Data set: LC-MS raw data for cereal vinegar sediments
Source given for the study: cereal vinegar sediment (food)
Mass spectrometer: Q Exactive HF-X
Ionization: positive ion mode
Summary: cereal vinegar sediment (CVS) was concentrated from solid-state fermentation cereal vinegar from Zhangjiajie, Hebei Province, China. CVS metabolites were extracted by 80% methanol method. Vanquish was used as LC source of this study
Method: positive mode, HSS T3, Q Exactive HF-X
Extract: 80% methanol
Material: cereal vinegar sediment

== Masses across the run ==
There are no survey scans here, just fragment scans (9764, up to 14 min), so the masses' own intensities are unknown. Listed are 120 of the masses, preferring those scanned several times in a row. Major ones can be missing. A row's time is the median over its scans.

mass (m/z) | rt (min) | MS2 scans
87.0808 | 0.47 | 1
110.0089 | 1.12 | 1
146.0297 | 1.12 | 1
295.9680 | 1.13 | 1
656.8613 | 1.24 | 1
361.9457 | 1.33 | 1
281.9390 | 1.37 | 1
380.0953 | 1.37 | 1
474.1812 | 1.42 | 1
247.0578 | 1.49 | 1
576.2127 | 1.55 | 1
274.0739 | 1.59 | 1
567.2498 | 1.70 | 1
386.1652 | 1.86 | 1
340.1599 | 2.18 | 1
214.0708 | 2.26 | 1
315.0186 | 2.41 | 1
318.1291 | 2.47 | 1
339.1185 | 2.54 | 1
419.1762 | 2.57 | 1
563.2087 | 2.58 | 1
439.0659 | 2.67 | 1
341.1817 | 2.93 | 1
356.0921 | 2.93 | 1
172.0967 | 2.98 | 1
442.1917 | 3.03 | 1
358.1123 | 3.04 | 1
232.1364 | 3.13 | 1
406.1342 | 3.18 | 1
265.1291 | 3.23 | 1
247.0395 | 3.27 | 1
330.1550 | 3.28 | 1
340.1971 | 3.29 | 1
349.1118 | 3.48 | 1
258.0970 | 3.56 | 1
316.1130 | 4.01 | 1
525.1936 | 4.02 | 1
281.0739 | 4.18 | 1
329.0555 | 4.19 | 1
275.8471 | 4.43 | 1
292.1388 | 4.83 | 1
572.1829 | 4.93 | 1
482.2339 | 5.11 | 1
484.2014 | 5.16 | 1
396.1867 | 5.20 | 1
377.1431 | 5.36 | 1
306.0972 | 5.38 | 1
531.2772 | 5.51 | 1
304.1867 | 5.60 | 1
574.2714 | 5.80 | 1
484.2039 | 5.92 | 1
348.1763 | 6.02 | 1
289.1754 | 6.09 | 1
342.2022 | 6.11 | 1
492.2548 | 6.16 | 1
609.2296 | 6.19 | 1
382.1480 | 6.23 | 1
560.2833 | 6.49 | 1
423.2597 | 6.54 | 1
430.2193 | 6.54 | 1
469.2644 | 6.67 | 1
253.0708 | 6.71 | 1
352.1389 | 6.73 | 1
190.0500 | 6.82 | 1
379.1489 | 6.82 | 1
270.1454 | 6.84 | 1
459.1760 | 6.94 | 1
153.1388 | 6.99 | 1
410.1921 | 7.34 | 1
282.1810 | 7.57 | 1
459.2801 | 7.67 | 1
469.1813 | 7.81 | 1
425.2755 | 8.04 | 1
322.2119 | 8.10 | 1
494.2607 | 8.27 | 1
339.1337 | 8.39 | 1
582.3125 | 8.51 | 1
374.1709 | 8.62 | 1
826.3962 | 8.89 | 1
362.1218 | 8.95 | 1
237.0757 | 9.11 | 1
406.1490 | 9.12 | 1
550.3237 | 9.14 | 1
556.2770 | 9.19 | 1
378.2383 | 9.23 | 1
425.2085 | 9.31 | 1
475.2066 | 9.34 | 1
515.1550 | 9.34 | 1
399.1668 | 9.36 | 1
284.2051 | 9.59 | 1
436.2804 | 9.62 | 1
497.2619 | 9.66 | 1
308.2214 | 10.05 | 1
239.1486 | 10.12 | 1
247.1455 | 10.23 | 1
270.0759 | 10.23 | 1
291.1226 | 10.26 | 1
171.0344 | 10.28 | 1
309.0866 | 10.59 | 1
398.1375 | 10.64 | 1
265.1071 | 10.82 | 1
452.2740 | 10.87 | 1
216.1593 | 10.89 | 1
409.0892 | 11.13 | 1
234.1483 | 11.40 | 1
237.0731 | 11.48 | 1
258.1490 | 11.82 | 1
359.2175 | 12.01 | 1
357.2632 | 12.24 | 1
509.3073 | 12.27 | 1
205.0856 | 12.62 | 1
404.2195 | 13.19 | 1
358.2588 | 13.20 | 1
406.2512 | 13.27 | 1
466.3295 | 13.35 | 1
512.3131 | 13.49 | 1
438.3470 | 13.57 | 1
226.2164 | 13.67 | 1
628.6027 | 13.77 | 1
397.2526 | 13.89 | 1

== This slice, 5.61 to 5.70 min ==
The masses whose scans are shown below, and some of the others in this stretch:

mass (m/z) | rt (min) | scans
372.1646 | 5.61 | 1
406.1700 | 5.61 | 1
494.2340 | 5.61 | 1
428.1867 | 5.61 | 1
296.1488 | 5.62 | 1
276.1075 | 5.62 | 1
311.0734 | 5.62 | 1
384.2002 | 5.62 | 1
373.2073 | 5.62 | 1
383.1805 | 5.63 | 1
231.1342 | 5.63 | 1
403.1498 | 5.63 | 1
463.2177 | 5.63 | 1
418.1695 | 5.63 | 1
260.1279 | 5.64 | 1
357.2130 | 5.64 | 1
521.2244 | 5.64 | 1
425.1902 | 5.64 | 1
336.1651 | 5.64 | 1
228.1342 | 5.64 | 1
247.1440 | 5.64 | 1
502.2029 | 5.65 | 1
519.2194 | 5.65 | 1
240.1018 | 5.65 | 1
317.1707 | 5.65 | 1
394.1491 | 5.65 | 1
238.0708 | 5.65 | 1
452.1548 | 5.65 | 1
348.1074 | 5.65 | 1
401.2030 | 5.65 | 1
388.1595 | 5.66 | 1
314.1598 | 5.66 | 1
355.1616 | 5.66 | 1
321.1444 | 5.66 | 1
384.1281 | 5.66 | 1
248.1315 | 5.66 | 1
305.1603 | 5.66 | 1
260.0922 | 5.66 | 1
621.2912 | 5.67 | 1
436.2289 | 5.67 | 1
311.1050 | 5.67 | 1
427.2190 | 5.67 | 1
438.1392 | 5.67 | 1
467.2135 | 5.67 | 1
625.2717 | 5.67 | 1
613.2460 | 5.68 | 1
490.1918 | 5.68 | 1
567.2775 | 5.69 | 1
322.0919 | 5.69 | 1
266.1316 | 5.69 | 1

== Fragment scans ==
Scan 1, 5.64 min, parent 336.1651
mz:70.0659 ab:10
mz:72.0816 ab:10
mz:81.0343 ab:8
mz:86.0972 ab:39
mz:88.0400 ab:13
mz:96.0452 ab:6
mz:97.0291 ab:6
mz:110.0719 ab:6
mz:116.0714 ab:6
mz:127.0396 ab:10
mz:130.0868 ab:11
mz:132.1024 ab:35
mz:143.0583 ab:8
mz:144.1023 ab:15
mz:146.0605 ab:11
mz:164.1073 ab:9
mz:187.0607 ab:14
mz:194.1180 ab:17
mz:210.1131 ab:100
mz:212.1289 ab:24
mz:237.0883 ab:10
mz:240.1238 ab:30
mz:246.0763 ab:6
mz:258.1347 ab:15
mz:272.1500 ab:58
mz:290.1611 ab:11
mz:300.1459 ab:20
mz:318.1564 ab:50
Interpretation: Ion C14H26NO8+, likely [M+H]+ of C14H25NO8; structure open. Estimated probability 0.98.
Annotated peaks: m/z 70.0659 C4H8N+ | m/z 72.0816 C4H10N+ | m/z 81.0343 C5H5O+ | m/z 86.0972 C5H12N+ | m/z 88.0400 C3H6NO2+ | m/z 96.0452 C5H6NO+ | m/z 97.0291 C5H5O2+ | m/z 116.0714 C5H10NO2+ | m/z 127.0396 C6H7O3+ | m/z 130.0868 C6H12NO2+ | m/z 132.1024 C6H14NO2+ | m/z 144.1023 C7H14NO2+ | m/z 146.0605 C9H8NO+ | m/z 164.1073 C10H14NO+ | m/z 187.0607 C8H11O5+ | m/z 194.1180 C11H16NO2+ | m/z 210.1131 C11H16NO3+ | m/z 212.1289 C11H18NO3+ | m/z 240.1238 C12H18NO4+ | m/z 258.1347 C12H20NO5+ | m/z 272.1500 C13H22NO5+ | m/z 290.1611 C13H24NO6+ | m/z 300.1459 C14H22NO6+ | m/z 318.1564 C14H24NO7+

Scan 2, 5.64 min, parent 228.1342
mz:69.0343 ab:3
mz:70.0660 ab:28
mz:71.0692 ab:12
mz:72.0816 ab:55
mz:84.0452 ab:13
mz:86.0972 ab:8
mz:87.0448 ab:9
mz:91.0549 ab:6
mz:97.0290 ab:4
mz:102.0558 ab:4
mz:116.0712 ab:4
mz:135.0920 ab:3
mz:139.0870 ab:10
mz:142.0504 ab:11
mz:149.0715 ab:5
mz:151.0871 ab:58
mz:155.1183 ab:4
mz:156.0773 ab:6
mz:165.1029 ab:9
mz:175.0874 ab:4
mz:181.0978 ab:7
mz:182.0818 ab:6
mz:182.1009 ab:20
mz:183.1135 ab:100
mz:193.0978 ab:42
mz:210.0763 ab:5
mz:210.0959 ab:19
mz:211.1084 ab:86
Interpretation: Ion formula probably C10H18N3O3+. Estimated probability 0.72.
Annotated peaks: m/z 70.0660 C4H8N+ | m/z 72.0816 C4H10N+ | m/z 84.0452 C4H6NO+ | m/z 86.0972 C5H12N+ | m/z 87.0448 C4H7O2+ | m/z 91.0549 C7H7+ | m/z 139.0870 C7H11N2O+ | m/z 142.0504 C6H8NO3+ | m/z 149.0715 C8H9N2O+ | m/z 151.0871 C8H11N2O+ | m/z 155.1183 C8H15N2O+ | m/z 156.0773 C6H10N3O2+ | m/z 165.1029 C9H13N2O+ | m/z 175.0874 C10H11N2O+ | m/z 181.0978 C9H13N2O2+ | m/z 182.0818 C9H12NO3+ | m/z 183.1135 C9H15N2O2+ | m/z 193.0978 C10H13N2O2+ | m/z 211.1084 C10H15N2O3+

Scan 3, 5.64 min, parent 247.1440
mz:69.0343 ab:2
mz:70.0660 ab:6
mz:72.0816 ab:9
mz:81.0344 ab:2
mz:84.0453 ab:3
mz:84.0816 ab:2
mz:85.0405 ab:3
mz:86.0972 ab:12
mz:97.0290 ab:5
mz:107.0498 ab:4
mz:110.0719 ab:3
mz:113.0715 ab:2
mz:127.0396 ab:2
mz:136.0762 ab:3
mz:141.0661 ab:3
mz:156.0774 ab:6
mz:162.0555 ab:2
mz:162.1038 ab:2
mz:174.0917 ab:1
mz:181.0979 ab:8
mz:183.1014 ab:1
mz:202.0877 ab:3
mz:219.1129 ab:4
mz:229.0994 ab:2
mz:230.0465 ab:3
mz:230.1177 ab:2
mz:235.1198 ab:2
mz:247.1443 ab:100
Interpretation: Ion formula probably C14H19N2O2+. Another ion of the same compound would help confirm this. Estimated probability 0.76.
Annotated peaks: m/z 69.0343 C4H5O+ | m/z 70.0660 C4H8N+ | m/z 72.0816 C4H10N+ | m/z 81.0344 C5H5O+ | m/z 84.0453 C4H6NO+ | m/z 84.0816 C5H10N+ | m/z 85.0405 C3H5N2O+ | m/z 86.0972 C5H12N+ | m/z 97.0290 C5H5O2+ | m/z 107.0498 C7H7O+ | m/z 113.0715 C5H9N2O+ | m/z 136.0762 C8H10NO+ | m/z 141.0661 C6H9N2O2+ | m/z 162.0555 C9H8NO2+ | m/z 162.1038 C11H14O+• | m/z 174.0917 C11H12NO+ | m/z 181.0979 C9H13N2O2+ | m/z 202.0877 C12H12NO2+ | m/z 219.1129 C12H15N2O2+ | m/z 230.1177 C14H16NO2+ | m/z 247.1443 C14H19N2O2+ precursor

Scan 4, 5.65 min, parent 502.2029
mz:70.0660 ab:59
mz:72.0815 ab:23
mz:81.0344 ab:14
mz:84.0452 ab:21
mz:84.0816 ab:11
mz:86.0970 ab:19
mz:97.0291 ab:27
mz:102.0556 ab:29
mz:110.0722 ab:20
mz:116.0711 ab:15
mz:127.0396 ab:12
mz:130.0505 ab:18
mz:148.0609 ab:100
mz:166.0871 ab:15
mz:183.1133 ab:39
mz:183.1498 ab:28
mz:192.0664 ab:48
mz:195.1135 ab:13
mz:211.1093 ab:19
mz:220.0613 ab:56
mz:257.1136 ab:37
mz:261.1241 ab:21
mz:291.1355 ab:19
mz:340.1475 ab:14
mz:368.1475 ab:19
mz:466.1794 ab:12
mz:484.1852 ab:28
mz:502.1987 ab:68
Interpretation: Fragments with one fitting formula: 166.0871 C9H12NO2+, 130.0505 C5H8NO3+, 127.0396 C6H7O3+, 116.0711 C5H10NO2+, 110.0722 C5H8N3+, 102.0556 C4H8NO2+, 97.0291 C5H5O2+, 86.0970 C5H12N+, 84.0816 C5H10N+, 84.0452 C4H6NO+, 81.0344 C5H5O+, 72.0815 C4H10N+, 70.0660 C4H8N+. Commonly read as 110.0722 (histidine immonium), 86.0970 (leucine or isoleucine immonium), 84.0452 (glutamate or glutamine fragment), though other structures fit. Tentative formulas, best first: C21H32N3O11+, score 0.17.

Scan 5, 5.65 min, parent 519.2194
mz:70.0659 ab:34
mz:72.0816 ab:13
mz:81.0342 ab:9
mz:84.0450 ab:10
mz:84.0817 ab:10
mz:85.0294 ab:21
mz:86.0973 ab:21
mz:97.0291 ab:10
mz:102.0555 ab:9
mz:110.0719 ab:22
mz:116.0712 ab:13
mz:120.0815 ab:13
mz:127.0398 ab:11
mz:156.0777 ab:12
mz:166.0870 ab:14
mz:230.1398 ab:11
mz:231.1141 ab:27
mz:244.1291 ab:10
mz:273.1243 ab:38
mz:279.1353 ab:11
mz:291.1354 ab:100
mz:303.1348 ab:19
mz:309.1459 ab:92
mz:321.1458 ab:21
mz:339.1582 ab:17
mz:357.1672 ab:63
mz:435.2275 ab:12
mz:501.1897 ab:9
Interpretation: Precursor loses C6H12O6 to 339.1582. Fragments with one fitting formula: 156.0777 C6H10N3O2+, 127.0398 C6H7O3+, 120.0815 C8H10N+, 116.0712 C5H10NO2+, 110.0719 C5H8N3+, 102.0555 C4H8NO2+, 97.0291 C5H5O2+, 86.0973 C5H12N+, 85.0294 C4H5O2+, 84.0817 C5H10N+, 84.0450 C4H6NO+, 81.0342 C5H5O+, 72.0816 C4H10N+, 70.0659 C4H8N+. Commonly read as 110.0719 (histidine immonium), 86.0973 (leucine or isoleucine immonium), 70.0659 (proline immonium), though other structures fit. Tentative formulas, best first: C23H31N6O8+, score 0.15.

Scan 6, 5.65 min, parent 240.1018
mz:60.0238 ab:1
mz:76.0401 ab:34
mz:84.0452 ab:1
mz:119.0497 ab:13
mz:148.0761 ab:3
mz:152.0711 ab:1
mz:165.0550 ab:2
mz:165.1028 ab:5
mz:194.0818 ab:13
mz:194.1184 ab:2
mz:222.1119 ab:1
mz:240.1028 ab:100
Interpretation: Fragments with one fitting formula: 165.1028 C9H13N2O+, 76.0401 C2H6NO2+.

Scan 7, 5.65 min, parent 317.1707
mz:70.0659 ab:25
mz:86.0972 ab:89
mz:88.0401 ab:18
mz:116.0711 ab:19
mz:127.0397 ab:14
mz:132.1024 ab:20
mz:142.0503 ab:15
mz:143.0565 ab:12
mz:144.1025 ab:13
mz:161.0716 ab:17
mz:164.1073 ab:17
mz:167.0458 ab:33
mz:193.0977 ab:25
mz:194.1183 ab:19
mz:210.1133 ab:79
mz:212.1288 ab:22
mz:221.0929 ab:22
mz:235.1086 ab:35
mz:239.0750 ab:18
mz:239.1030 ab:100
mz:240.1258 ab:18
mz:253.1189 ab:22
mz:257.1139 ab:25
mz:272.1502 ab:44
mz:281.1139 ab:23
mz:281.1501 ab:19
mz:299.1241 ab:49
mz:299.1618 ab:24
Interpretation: Composition C14H25N2O6+; not identified further. Estimated probability 0.99.
Annotated peaks: m/z 70.0659 C4H8N+ | m/z 86.0972 C5H12N+ | m/z 88.0401 C3H6NO2+ | m/z 116.0711 C5H10NO2+ | m/z 127.0397 C6H7O3+ | m/z 132.1024 C6H14NO2+ | m/z 142.0503 C6H8NO3+ | m/z 144.1025 C7H14NO2+ | m/z 161.0716 C9H9N2O+ | m/z 164.1073 C10H14NO+ | m/z 167.0458 C7H7N2O3+ | m/z 194.1183 C11H16NO2+ | m/z 210.1133 C11H16NO3+ | m/z 212.1288 C11H18NO3+ | m/z 221.0929 C11H13N2O3+ | m/z 235.1086 C12H15N2O3+ | m/z 239.1030 C11H15N2O4+ | m/z 253.1189 C12H17N2O4+ | m/z 257.1139 C11H17N2O5+ | m/z 272.1502 C13H22NO5+ | m/z 281.1501 C14H21N2O4+ | m/z 299.1618 C14H23N2O5+

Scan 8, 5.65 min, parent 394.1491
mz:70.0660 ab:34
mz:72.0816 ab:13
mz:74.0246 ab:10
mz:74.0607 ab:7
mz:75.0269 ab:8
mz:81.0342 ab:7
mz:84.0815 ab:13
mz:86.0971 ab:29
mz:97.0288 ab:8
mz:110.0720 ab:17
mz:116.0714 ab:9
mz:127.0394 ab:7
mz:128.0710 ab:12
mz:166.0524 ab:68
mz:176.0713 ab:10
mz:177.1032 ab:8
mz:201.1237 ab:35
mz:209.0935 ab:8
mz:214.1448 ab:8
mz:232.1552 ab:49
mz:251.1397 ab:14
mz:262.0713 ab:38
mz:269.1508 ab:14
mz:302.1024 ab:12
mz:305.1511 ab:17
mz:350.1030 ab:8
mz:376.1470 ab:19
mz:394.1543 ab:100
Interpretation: Fragments with one fitting formula: 128.0710 C6H10NO2+, 127.0394 C6H7O3+, 116.0714 C5H10NO2+, 110.0720 C5H8N3+, 97.0288 C5H5O2+, 86.0971 C5H12N+, 84.0815 C5H10N+, 81.0342 C5H5O+, 74.0607 C3H8NO+, 72.0816 C4H10N+, 70.0660 C4H8N+. Commonly read as 110.0720 (histidine immonium), 86.0971 (leucine or isoleucine immonium), 84.0815 (lysine or pipecolate immonium), though other structures fit.

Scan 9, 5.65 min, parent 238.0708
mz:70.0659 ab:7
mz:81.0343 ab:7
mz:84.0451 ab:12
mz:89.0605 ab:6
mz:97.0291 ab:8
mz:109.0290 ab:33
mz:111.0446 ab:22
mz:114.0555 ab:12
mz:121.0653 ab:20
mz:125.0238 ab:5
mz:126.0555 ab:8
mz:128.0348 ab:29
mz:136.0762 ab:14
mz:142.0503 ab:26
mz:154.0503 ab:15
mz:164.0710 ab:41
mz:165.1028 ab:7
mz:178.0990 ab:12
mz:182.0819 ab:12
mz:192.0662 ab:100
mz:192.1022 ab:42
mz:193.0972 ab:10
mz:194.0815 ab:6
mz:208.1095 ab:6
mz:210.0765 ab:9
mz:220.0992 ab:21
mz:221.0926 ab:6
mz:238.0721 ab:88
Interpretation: Ion C11H12NO5+, likely [M+H]+ of C11H11NO5; structure open. Estimated probability 0.82.
Annotated peaks: m/z 70.0659 C4H8N+ | m/z 81.0343 C5H5O+ | m/z 84.0451 C4H6NO+ | m/z 97.0291 C5H5O2+ | m/z 109.0290 C6H5O2+ | m/z 111.0446 C6H7O2+ | m/z 114.0555 C5H8NO2+ | m/z 121.0653 C8H9O+ | m/z 125.0238 C6H5O3+ | m/z 126.0555 C6H8NO2+ | m/z 128.0348 C5H6NO3+ | m/z 136.0762 C8H10NO+ | m/z 142.0503 C6H8NO3+ | m/z 154.0503 C7H8NO3+ | m/z 164.0710 C9H10NO2+ | m/z 182.0819 C9H12NO3+ | m/z 192.0662 C10H10NO3+ | m/z 194.0815 C10H12NO3+ | m/z 210.0765 C10H12NO4+ | m/z 238.0721 C11H12NO5+ precursor

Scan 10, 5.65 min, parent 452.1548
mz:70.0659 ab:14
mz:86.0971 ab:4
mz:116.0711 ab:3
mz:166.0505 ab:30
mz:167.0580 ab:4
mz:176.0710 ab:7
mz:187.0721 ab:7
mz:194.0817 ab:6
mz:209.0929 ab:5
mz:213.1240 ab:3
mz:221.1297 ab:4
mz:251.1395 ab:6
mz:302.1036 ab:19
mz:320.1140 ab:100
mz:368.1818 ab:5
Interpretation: Precursor loses C5H8O4 to 320.1140. Fragments with one fitting formula: 70.0659 C4H8N+.

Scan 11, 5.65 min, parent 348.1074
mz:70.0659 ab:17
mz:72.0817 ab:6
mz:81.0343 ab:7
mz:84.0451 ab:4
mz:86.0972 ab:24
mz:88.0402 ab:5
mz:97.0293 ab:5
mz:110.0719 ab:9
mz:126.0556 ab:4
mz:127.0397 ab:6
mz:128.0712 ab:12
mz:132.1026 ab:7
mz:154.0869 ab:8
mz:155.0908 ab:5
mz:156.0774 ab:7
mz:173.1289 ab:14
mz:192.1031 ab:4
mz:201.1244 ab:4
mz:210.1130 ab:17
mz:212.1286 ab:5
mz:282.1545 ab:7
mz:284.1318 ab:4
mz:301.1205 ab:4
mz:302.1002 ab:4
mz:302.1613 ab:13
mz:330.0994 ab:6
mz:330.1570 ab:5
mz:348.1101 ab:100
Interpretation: Precursor loses H2O to 330.0994. Fragments with one fitting formula: 173.1289 C8H17N2O2+, 156.0774 C6H10N3O2+, 154.0869 C8H12NO2+, 132.1026 C6H14NO2+, 128.0712 C6H10NO2+, 127.0397 C6H7O3+, 126.0556 C6H8NO2+, 110.0719 C5H8N3+, 97.0293 C5H5O2+, 88.0402 C3H6NO2+, 86.0972 C5H12N+, 84.0451 C4H6NO+, 81.0343 C5H5O+, 72.0817 C4H10N+, 70.0659 C4H8N+. Commonly read as 110.0719 (histidine immonium), 86.0972 (leucine or isoleucine immonium), 84.0451 (glutamate or glutamine fragment), though other structures fit.

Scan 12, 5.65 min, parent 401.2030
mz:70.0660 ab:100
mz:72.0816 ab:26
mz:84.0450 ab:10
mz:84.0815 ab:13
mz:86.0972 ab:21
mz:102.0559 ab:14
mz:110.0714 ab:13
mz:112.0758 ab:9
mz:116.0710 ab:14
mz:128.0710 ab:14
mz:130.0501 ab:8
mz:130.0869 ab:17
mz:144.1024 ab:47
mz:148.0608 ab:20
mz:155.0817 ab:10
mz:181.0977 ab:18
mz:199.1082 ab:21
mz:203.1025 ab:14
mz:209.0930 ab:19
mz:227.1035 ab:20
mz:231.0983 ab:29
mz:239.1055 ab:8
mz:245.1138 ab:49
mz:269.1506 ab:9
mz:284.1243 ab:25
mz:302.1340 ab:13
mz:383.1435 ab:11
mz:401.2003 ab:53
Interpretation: Tentative formulas, best first: C17H29N4O7+, score 0.69. If right, neutral C17H28N4O7, [M+H]+. Assuming C17H29N4O7+: assigned ions: 269.1506 C13H21N2O4+, 245.1138 C10H17N2O5+, 231.0983 C9H15N2O5+, 227.1035 C10H15N2O4+, 209.0930 C10H13N2O3+, 199.1082 C9H15N2O3+, 181.0977 C9H13N2O2+, 155.0817 C7H11N2O2+, 148.0608 C5H10NO4+, 144.1024 C7H14NO2+, 130.0869 C6H12NO2+, 130.0501 C5H8NO3+, 128.0710 C6H10NO2+, 116.0710 C5H10NO2+, 112.0758 C6H10NO+, 110.0714 C5H8N3+, 102.0559 C4H8NO2+, 86.0972 C5H12N+, 84.0815 C5H10N+, 84.0450 C4H6NO+, 72.0816 C4H10N+, 70.0660 C4H8N+.

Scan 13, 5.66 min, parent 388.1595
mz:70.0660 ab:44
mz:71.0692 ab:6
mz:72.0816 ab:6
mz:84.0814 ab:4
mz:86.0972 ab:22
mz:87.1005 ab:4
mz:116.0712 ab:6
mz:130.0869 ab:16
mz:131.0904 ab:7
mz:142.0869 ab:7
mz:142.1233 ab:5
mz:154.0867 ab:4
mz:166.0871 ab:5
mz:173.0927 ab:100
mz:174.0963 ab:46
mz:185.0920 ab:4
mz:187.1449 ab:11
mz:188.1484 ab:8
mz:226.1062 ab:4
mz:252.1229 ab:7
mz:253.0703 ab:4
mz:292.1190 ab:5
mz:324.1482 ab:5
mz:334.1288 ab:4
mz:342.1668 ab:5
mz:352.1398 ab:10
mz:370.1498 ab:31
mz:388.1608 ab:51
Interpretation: Ion formula probably C17H26NO9+. This scan alone may not settle the call.

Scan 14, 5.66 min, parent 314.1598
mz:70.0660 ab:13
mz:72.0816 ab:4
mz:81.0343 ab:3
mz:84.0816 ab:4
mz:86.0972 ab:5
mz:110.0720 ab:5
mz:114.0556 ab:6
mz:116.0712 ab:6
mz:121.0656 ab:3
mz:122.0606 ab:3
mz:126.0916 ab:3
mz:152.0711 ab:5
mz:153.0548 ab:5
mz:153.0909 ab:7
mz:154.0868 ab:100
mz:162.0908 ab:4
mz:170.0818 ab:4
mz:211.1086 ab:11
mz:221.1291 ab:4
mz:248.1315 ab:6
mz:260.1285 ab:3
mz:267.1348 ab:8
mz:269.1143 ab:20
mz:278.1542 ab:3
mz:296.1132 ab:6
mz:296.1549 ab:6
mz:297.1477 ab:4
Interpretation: Ion formula probably C15H24NO6+. Estimated probability 0.83.
Annotated peaks: m/z 70.0660 C4H8N+ | m/z 72.0816 C4H10N+ | m/z 86.0972 C5H12N+ | m/z 114.0556 C5H8NO2+ | m/z 116.0712 C5H10NO2+ | m/z 152.0711 C8H10NO2+ | m/z 153.0548 C8H9O3+ | m/z 153.0909 C9H13O2+ | m/z 154.0868 C8H12NO2+

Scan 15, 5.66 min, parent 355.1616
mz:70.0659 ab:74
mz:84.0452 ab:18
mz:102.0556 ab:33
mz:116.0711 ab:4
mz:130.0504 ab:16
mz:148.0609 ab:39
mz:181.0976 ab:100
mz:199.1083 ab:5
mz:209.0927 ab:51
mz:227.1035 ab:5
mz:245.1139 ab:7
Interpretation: Ion C15H23N4O6+, likely [M+H]+ of C15H22N4O6; structure open. Estimated probability 0.89.
Annotated peaks: m/z 70.0659 C4H8N+ | m/z 84.0452 C4H6NO+ | m/z 102.0556 C4H8NO2+ | m/z 130.0504 C5H8NO3+ | m/z 148.0609 C5H10NO4+ | m/z 181.0976 C9H13N2O2+ | m/z 199.1083 C9H15N2O3+ | m/z 209.0927 C10H13N2O3+ | m/z 227.1035 C10H15N2O4+ | m/z 245.1139 C10H17N2O5+
Possible structures (probability): Glu-Pro-Gln, NC(=O)CCC(NC(=O)C1CCCN1C(=O)C(N)CCC(=O)O)C(=O)O as [M+H-H2O]+, p=19% | NC(=O)CCC(NC(=O)C1CCCN1C(=O)C1CCC(=O)N1)C(=O)O as [M+H]+ (in silico), p=15% | something else, p=66%

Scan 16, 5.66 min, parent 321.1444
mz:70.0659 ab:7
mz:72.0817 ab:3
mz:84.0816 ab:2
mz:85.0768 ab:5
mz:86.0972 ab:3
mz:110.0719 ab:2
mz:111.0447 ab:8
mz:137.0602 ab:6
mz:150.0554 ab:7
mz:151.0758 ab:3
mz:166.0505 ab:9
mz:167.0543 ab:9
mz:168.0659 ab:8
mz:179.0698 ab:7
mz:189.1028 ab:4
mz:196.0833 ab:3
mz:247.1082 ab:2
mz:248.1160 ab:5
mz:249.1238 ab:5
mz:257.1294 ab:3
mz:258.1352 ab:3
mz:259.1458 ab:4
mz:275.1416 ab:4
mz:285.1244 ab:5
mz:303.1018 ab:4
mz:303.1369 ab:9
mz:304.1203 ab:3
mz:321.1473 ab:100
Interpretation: Ion formula probably C16H21N2O5+. Estimated probability 0.53.
Annotated peaks: m/z 70.0659 C4H8N+ | m/z 72.0817 C4H10N+ | m/z 84.0816 C5H10N+ | m/z 85.0768 C4H9N2+ | m/z 86.0972 C5H12N+ | m/z 111.0447 C6H7O2+ | m/z 137.0602 C8H9O2+ | m/z 150.0554 C8H8NO2+ | m/z 151.0758 C9H11O2+ | m/z 166.0505 C8H8NO3+ | m/z 168.0659 C8H10NO3+ | m/z 189.1028 C11H13N2O+ | m/z 247.1082 C13H15N2O3+ | m/z 248.1160 C13H16N2O3+• | m/z 249.1238 C13H17N2O3+ | m/z 257.1294 C15H17N2O2+ | m/z 259.1458 C15H19N2O2+ | m/z 285.1244 C16H17N2O3+ | m/z 304.1203 C16H18NO5+ | m/z 321.1473 C16H21N2O5+ precursor

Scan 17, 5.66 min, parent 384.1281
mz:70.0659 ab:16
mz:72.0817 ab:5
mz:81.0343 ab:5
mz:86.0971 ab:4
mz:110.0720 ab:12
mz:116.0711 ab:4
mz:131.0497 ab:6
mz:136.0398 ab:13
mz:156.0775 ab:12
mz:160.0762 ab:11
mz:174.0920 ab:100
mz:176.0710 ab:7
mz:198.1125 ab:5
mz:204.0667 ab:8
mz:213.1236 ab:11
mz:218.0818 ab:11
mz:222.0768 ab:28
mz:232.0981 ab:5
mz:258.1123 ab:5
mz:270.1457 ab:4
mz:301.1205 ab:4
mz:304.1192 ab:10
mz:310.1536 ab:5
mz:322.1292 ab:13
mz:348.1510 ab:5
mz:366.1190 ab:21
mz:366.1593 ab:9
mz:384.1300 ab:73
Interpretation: Precursor loses H2O to 366.1190, C6H10O5 to 222.0768. Fragments with one fitting formula: 156.0775 C6H10N3O2+, 110.0720 C5H8N3+, 70.0659 C4H8N+. Commonly read as 70.0659 (proline immonium), though other structures fit. Tentative formulas, best first: C12H23ClN5O7+, score 0.09.

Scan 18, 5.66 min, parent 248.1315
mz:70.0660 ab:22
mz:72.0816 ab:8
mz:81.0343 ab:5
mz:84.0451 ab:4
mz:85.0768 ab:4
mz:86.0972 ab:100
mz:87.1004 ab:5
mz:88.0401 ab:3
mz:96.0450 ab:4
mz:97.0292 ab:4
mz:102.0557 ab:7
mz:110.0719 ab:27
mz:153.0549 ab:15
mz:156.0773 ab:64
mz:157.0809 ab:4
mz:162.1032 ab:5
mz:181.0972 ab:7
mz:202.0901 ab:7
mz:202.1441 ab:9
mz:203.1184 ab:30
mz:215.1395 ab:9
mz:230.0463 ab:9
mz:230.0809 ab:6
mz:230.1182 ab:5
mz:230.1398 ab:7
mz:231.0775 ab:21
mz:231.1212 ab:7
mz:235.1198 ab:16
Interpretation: Ion formula probably C11H22NO3S+.

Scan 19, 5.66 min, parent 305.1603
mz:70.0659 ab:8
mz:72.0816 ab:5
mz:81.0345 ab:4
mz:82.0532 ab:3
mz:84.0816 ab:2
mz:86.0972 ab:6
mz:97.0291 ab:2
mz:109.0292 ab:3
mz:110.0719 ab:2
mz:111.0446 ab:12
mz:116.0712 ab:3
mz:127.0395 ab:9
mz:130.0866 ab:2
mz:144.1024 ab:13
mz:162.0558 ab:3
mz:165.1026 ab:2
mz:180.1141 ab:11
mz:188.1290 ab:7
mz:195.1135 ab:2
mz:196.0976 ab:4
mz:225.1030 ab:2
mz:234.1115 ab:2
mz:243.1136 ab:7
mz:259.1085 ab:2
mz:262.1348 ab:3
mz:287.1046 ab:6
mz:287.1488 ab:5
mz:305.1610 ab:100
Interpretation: Best formula C15H20N4O3 as [M+H]+; not identified further.
Annotated peaks: m/z 70.0659 C4H8N+ | m/z 72.0816 C4H10N+ | m/z 81.0345 C5H5O+ | m/z 84.0816 C5H10N+ | m/z 86.0972 C5H12N+ | m/z 97.0291 C5H5O2+ | m/z 109.0292 C6H5O2+ | m/z 110.0719 C5H8N3+ | m/z 111.0446 C6H7O2+ | m/z 116.0712 C5H10NO2+ | m/z 127.0395 C6H7O3+ | m/z 130.0866 C6H12NO2+ | m/z 144.1024 C7H14NO2+ | m/z 162.0558 C9H8NO2+ | m/z 165.1026 C9H13N2O+ | m/z 180.1141 C9H14N3O+ | m/z 188.1290 C9H18NO3+ | m/z 195.1135 C10H15N2O2+ | m/z 196.0976 C10H14NO3+ | m/z 225.1030 C14H13N2O+ | m/z 234.1115 C11H14N4O2+• | m/z 243.1136 C14H15N2O2+ | m/z 259.1085 C14H15N2O3+ | m/z 305.1610 C15H21N4O3+ precursor

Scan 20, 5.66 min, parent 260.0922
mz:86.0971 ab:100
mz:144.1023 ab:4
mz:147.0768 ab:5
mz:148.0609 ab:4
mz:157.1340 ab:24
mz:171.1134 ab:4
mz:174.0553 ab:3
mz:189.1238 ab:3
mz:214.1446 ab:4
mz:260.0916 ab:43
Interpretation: Fragments with one fitting formula: 86.0971 C5H12N+. Commonly read as 86.0971 (leucine or isoleucine immonium), though other structures fit. Tentative formulas, best first: C14H14NO4+, score 0.76. If right, neutral C14H13NO4, [M+H]+.

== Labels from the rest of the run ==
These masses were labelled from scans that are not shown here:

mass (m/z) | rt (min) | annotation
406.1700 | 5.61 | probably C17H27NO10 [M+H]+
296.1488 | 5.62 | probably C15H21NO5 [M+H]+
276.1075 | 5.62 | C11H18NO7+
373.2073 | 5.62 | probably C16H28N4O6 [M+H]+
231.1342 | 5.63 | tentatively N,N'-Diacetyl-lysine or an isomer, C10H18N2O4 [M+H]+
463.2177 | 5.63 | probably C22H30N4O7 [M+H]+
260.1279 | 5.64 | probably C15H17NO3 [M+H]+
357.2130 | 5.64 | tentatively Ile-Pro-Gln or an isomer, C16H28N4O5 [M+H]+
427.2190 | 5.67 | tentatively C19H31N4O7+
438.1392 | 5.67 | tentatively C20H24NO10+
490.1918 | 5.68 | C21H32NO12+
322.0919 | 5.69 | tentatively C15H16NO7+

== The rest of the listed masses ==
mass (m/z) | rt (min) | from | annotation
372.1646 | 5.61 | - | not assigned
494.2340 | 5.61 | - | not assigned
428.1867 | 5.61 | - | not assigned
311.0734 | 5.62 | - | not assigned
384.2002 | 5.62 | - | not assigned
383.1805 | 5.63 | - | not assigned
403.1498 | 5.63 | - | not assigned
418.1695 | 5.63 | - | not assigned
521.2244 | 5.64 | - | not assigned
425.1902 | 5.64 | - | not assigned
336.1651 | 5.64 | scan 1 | probably C14H25NO8 [M+H]+
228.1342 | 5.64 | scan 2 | tentatively C10H18N3O3+
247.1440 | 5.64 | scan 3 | tentatively C14H19N2O2+
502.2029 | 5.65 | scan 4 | not assigned
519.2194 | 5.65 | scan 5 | not assigned
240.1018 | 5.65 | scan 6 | not assigned
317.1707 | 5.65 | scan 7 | C14H25N2O6+
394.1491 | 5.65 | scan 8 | not assigned
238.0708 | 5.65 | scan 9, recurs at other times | probably C11H11NO5 [M+H]+ (perhaps background, or a peak's tail)
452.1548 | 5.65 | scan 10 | not assigned
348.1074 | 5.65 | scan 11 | not assigned
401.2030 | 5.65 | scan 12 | not assigned
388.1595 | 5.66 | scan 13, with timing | probably [M+H-H2O]+ of the molecule that gives 406.1700 (C17H27NO10)
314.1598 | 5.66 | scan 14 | tentatively C15H24NO6+
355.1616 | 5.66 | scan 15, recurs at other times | probably C15H22N4O6 [M+H]+ (perhaps background, or a peak's tail)
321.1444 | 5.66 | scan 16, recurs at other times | tentatively C16H21N2O5+ (perhaps background, or a peak's tail)
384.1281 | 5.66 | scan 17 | not assigned
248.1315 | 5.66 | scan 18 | tentatively C11H22NO3S+
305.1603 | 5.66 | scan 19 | probably C15H20N4O3 [M+H]+
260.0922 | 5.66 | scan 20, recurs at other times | not assigned (perhaps background, or a peak's tail)
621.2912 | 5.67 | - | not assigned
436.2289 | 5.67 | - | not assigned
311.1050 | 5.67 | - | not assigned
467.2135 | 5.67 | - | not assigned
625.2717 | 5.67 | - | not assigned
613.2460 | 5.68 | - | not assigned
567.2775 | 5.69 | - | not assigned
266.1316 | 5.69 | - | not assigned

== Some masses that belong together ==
- At 5.61 min, 2 masses probably come from one molecule, C17H27NO10: 406.1700 [M+H]+ and 388.1595 [M+H-H2O]+.